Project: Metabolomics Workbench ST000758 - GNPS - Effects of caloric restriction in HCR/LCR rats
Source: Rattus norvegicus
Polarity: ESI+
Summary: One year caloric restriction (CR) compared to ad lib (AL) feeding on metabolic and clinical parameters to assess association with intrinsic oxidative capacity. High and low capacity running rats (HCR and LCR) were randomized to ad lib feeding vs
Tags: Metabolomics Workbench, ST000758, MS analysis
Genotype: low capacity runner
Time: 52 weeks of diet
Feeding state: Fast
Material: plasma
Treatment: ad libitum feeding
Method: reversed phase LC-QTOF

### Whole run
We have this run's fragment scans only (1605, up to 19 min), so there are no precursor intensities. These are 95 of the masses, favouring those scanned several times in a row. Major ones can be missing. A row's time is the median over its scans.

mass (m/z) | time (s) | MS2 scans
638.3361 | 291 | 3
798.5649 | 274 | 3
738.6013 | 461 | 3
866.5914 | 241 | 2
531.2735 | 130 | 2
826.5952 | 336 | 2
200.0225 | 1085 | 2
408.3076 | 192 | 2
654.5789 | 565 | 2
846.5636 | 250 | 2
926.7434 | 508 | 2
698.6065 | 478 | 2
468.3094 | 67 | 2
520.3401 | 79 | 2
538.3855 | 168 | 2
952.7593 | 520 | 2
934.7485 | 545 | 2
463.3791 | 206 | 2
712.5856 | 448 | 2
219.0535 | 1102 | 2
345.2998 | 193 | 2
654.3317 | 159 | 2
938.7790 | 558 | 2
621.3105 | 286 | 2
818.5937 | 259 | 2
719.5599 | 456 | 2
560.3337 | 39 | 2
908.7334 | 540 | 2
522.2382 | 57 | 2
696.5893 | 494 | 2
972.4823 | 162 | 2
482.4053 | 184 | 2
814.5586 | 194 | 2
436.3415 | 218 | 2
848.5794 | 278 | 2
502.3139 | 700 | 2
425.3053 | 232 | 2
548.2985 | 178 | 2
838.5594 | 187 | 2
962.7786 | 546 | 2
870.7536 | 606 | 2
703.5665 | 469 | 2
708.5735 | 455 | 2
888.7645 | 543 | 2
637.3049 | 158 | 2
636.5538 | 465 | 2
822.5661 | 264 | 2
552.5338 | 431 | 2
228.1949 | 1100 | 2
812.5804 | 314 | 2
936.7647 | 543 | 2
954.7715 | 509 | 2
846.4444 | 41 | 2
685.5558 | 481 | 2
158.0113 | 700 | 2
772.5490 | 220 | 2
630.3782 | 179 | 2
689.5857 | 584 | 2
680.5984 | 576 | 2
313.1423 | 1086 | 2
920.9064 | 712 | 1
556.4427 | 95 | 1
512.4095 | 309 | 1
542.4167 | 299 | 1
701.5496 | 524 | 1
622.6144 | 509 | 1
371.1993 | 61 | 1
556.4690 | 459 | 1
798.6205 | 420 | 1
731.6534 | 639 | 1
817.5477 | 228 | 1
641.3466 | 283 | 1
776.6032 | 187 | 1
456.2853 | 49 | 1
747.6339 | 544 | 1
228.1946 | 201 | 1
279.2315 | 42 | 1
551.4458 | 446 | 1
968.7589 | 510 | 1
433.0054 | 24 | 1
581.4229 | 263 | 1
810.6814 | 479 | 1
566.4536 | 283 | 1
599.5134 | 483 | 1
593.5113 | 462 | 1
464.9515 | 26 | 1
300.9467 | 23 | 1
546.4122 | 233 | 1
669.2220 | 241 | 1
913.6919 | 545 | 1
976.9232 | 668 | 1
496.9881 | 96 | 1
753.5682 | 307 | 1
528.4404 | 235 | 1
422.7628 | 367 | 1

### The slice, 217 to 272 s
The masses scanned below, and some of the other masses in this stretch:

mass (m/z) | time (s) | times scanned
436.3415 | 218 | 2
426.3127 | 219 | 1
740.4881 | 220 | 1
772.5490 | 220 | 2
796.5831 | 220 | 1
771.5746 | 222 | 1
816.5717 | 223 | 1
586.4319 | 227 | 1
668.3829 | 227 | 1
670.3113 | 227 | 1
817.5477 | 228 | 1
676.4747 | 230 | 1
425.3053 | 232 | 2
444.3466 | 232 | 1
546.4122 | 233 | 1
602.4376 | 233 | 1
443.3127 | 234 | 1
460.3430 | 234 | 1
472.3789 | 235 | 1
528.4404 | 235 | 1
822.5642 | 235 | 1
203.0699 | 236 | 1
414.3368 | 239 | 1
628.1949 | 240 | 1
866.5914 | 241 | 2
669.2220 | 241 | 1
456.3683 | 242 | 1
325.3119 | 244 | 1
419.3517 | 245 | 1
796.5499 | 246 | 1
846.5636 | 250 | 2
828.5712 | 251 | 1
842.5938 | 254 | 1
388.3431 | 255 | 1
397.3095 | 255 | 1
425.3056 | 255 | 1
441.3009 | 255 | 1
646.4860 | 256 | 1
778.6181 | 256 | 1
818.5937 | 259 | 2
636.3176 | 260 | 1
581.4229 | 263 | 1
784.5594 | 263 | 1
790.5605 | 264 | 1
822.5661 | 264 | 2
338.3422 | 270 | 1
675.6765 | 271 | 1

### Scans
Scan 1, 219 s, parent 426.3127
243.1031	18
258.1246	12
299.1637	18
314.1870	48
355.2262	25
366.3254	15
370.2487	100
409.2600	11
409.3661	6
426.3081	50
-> Losses from the precursor: C4H8 to 370.2487. Formula candidates: C24H45NO3P+ 0.10.

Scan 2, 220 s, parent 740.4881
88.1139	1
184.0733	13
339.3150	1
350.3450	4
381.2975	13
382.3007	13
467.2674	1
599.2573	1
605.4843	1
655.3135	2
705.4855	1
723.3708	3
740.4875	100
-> Formula candidates: C40H71NO9P+ 0.09.

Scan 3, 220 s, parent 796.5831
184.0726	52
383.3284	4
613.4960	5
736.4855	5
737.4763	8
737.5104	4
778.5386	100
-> Tentative composition C45H83NO8P+.

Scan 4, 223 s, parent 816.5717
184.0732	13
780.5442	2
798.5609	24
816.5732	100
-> Tentative composition C44H81NO10P+. What was isolated is the M+2 isotope of that ion.

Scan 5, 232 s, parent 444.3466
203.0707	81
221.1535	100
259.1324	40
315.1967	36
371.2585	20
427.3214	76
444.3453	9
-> The ion is C28H46NO3+.
Peaks: m/z 203.0707 C12H11O3+; m/z 221.1535 C14H21O2+; m/z 259.1324 C16H19O3+; m/z 315.1967 C20H27O3+; m/z 371.2585 C24H35O3+ loss of C4H11N; m/z 427.3214 C28H43O3+ loss of NH3; m/z 444.3453 C28H46NO3+ precursor

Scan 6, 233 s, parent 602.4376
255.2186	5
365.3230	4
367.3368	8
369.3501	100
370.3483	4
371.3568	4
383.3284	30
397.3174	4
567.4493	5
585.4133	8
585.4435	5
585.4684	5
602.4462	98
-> Formula candidates: C36H60NO6+ 0.16.

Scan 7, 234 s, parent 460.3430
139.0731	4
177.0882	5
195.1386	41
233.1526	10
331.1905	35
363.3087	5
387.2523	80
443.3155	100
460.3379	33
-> The ion is C28H46NO4+.
Peaks: m/z 195.1386 C12H19O2+; m/z 233.1526 C15H21O2+; m/z 331.1905 C20H27O4+; m/z 387.2523 C24H35O4+ loss of C4H11N; m/z 443.3155 C28H43O4+ loss of NH3; m/z 460.3379 C28H46NO4+ precursor

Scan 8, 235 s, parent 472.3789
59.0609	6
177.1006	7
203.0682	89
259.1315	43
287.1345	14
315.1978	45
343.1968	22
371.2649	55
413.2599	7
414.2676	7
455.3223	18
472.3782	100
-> Tentative composition C30H50NO3+.

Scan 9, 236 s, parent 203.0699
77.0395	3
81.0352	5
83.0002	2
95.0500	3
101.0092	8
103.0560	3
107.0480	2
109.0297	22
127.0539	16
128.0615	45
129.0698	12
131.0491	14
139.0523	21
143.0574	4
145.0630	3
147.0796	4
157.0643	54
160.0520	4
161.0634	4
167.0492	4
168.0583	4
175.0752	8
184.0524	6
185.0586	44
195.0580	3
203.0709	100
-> The ion is C12H11O3+.
Peaks: m/z 77.0395 C6H5+; m/z 95.0500 C6H7O+; m/z 127.0539 C10H7+ loss of C2H4O3; m/z 128.0615 C10H8+•; m/z 129.0698 C10H9+ loss of C2H2O3; m/z 131.0491 C9H7O+ loss of C3H4O2; m/z 147.0796 C10H11O+ loss of C2O2; m/z 157.0643 C11H9O+ loss of CH2O2; m/z 167.0492 C12H7O+ loss of 2 H2O; m/z 175.0752 C11H11O2+ loss of CO; m/z 184.0524 C12H8O2+•; m/z 185.0586 C12H9O2+ loss of H2O; m/z 203.0709 C12H11O3+ precursor

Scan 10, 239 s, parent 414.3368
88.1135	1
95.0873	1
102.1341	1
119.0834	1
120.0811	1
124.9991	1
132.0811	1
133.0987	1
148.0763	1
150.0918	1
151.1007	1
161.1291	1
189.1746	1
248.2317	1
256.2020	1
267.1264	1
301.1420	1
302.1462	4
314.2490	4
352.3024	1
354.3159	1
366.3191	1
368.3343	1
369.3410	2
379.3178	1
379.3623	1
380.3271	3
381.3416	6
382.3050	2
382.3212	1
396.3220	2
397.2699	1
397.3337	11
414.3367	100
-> The ion is C27H44NO2+.
Chance of each structure for C27H43NO2 [M+H]+: Ebeiedinone, CC1CCC2C(C)C3CCC4C(CC5C4CC(=O)C4CC(O)CCC45C)C3CN2C1, p=0.15; CC(C)CCCC(C)C1CCC2C3CC(=O)OC(C)(CCC=CC#N)C3CCC12C, p=0.07; Etioline, CC1CCC(C(C)C2C(O)CC3C4CC=C5CC(O)CCC5(C)C4CCC32C)=NC1, p=0.07; not listed, p=0.71
Peaks: m/z 120.0811 C8H10N+; m/z 132.0811 C9H10N+; m/z 148.0763 C9H10NO+; m/z 150.0918 C9H12NO+; m/z 314.2490 C21H32NO+; m/z 352.3024 C25H38N+ loss of C2H6O2; m/z 354.3159 C25H40N+ loss of C2H4O2; m/z 369.3410 C26H43N+•; m/z 397.3337 C27H43NO+•; m/z 414.3367 C27H44NO2+ precursor

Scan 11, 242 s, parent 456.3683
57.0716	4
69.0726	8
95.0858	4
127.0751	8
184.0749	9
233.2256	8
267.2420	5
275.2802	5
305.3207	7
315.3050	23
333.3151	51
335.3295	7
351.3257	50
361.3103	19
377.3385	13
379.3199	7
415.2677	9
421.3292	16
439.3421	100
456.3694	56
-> Likely formula C26H46O5 ([M+NH4]+, ion C26H50NO5+).
Chance of each structure for C26H46O5 [M+NH4]+: CCCCCCCCCCCCCCCCCC=C1CC(CO)(COC(C)=O)OC1=O, p=0.46; not listed, p=0.54
Peaks: m/z 95.0858 C7H11+; m/z 127.0751 C7H11O2+; m/z 233.2256 C17H29+; m/z 305.3207 C22H41+; m/z 315.3050 C23H39+; m/z 333.3151 C23H41O+; m/z 335.3295 C23H43O+; m/z 351.3257 C23H43O2+; m/z 361.3103 C24H41O2+; m/z 379.3199 C24H43O3+ loss of C2H7NO2; m/z 421.3292 C26H45O4+ loss of H2O + NH3; m/z 439.3421 C26H47O5+ loss of NH3; m/z 456.3694 C26H50NO5+ precursor

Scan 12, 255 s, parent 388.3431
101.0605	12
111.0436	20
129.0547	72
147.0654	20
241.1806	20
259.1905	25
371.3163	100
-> [M+NH4]+ of C22H42O4, probably Di(2-ethylhexyl) adipate, CCCCC(CC)COC(=O)CCCCC(=O)OCC(CC)CCCC. Class: Fatty Acyls.
Chance of each structure for C22H42O4 [M+NH4]+: Di(2-ethylhexyl) adipate, CCCCC(CC)COC(=O)CCCCC(=O)OCC(CC)CCCC, p=0.85; Dioctyl adipate, CCCCCCCCOC(=O)CCCCC(=O)OCCCCCCCC, p=0.07; not listed, p=0.08
Peaks: m/z 101.0605 C5H9O2+; m/z 111.0436 C6H7O2+; m/z 129.0547 C6H9O3+; m/z 147.0654 C6H11O4+; m/z 259.1905 C14H27O4+ (*OC(=O)CCCCC(=O)OCC(CC)CCCC); m/z 371.3163 C22H43O4+ loss of NH3

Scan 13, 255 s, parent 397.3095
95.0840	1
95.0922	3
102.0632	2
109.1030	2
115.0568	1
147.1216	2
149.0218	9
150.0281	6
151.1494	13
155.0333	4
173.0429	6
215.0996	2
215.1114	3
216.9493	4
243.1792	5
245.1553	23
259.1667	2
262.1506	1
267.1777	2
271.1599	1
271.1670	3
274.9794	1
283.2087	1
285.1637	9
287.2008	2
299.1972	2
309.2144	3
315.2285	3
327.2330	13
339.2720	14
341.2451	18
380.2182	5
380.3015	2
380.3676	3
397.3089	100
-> Tentative composition C27H41O2+.

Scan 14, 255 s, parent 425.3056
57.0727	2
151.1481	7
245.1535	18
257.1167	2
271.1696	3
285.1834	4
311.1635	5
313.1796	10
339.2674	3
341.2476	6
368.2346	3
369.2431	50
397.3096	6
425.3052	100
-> Tentative composition C28H41O3+.
Peaks: m/z 151.1481 C11H19+; m/z 245.1535 C16H21O2+; m/z 257.1167 C16H17O3+; m/z 271.1696 C18H23O2+; m/z 285.1834 C19H25O2+; m/z 311.1635 C20H23O3+; m/z 313.1796 C20H25O3+; m/z 339.2674 C24H35O+ loss of C4H6O2; m/z 341.2476 C23H33O2+ loss of C5H8O; m/z 369.2431 C24H33O3+ loss of C4H8; m/z 397.3096 C27H41O2+ loss of CO; m/z 425.3052 C28H41O3+ precursor

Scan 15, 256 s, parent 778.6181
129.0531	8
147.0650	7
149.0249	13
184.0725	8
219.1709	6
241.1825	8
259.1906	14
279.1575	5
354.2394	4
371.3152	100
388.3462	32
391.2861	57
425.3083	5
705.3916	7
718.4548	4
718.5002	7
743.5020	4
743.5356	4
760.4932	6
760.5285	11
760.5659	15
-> Tentative composition C46H84NO8+. Another ion of the same compound would help confirm this.
Peaks: m/z 147.0650 C6H11O4+; m/z 259.1906 C14H27O4+; m/z 279.1575 C16H23O4+; m/z 371.3152 C22H43O4+; m/z 391.2861 C24H39O4+

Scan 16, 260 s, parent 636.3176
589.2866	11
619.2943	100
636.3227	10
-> Losses from the precursor: NH3 to 619.2943. Formula candidates: C33H50NO9S+ 0.10.

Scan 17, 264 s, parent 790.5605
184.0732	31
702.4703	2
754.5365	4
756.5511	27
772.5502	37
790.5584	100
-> Tentative composition C42H81NO10P+.
Peaks: m/z 184.0732 C5H15NO4P+; m/z 702.4703 C37H69NO9P+ loss of C5H12O; m/z 754.5365 C42H77NO8P+ loss of 2 H2O; m/z 772.5502 C42H79NO9P+ loss of H2O; m/z 790.5584 C42H81NO10P+ precursor

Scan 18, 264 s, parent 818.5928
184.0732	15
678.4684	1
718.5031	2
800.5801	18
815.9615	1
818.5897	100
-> Likely formula C44H84NO10P ([M+H]+, ion C44H85NO10P+). Class: Glycerophospholipids.
Peaks: m/z 184.0732 C5H15NO4P+; m/z 678.4684 C35H69NO9P+; m/z 718.5031 C38H73NO9P+; m/z 800.5801 C44H83NO9P+ loss of H2O; m/z 818.5897 C44H85NO10P+ precursor

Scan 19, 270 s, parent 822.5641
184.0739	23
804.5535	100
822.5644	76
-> Probably PC 38:6;O, C46H80NO9P, as [M+H]+.
Peaks: m/z 184.0739 C5H15NO4P+; m/z 804.5535 C46H79NO8P+ loss of H2O; m/z 822.5644 C46H81NO9P+ precursor

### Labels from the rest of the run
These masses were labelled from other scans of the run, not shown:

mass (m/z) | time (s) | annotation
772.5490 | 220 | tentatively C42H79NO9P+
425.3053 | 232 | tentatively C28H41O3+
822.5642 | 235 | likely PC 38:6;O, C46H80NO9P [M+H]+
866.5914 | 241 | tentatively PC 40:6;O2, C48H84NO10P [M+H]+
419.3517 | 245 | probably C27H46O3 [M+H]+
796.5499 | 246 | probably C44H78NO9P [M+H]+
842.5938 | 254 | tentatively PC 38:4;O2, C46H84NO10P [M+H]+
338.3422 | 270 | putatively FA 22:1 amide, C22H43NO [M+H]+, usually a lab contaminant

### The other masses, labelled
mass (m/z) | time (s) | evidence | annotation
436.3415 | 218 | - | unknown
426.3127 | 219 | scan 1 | unknown
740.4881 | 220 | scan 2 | unknown
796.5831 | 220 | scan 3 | tentatively C45H83NO8P+
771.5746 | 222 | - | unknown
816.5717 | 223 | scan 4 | perhaps an isotope peak of C44H81NO10P+
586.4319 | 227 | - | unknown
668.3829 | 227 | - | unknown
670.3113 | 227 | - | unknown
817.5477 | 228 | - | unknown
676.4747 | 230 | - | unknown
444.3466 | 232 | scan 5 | C28H46NO3+
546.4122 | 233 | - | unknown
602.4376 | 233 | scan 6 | unknown
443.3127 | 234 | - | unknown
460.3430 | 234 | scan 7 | C28H46NO4+
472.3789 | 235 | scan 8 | tentatively C30H50NO3+
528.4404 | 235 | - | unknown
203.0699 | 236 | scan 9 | C12H11O3+
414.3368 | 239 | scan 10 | C27H44NO2+
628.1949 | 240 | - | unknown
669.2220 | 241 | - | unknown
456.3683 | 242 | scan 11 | probably C26H46O5 [M+NH4]+
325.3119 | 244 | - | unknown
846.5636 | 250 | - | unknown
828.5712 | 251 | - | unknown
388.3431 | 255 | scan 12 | likely Di(2-ethylhexyl) adipate, C22H42O4 [M+NH4]+, usually a lab contaminant
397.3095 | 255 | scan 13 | tentatively C27H41O2+
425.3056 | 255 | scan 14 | tentatively C28H41O3+
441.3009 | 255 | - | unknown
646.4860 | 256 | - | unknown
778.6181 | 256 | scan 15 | tentatively C46H84NO8+
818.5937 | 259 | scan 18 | probably C44H84NO10P [M+H]+
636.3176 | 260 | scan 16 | unknown
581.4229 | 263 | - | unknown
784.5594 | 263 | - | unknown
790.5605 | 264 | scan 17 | tentatively C42H81NO10P+
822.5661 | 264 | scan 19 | likely PC 38:6;O, C46H80NO9P [M+H]+
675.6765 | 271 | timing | probably [2M+H]+ of the molecule that gives 338.3422 (putatively FA 22:1 amide), usually a lab contaminant

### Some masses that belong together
- At 270 s, 2 masses probably come from one molecule, putatively FA 22:1 amide (C22H43NO), usually a lab contaminant: 338.3422 [M+H]+ and 675.6765 [2M+H]+.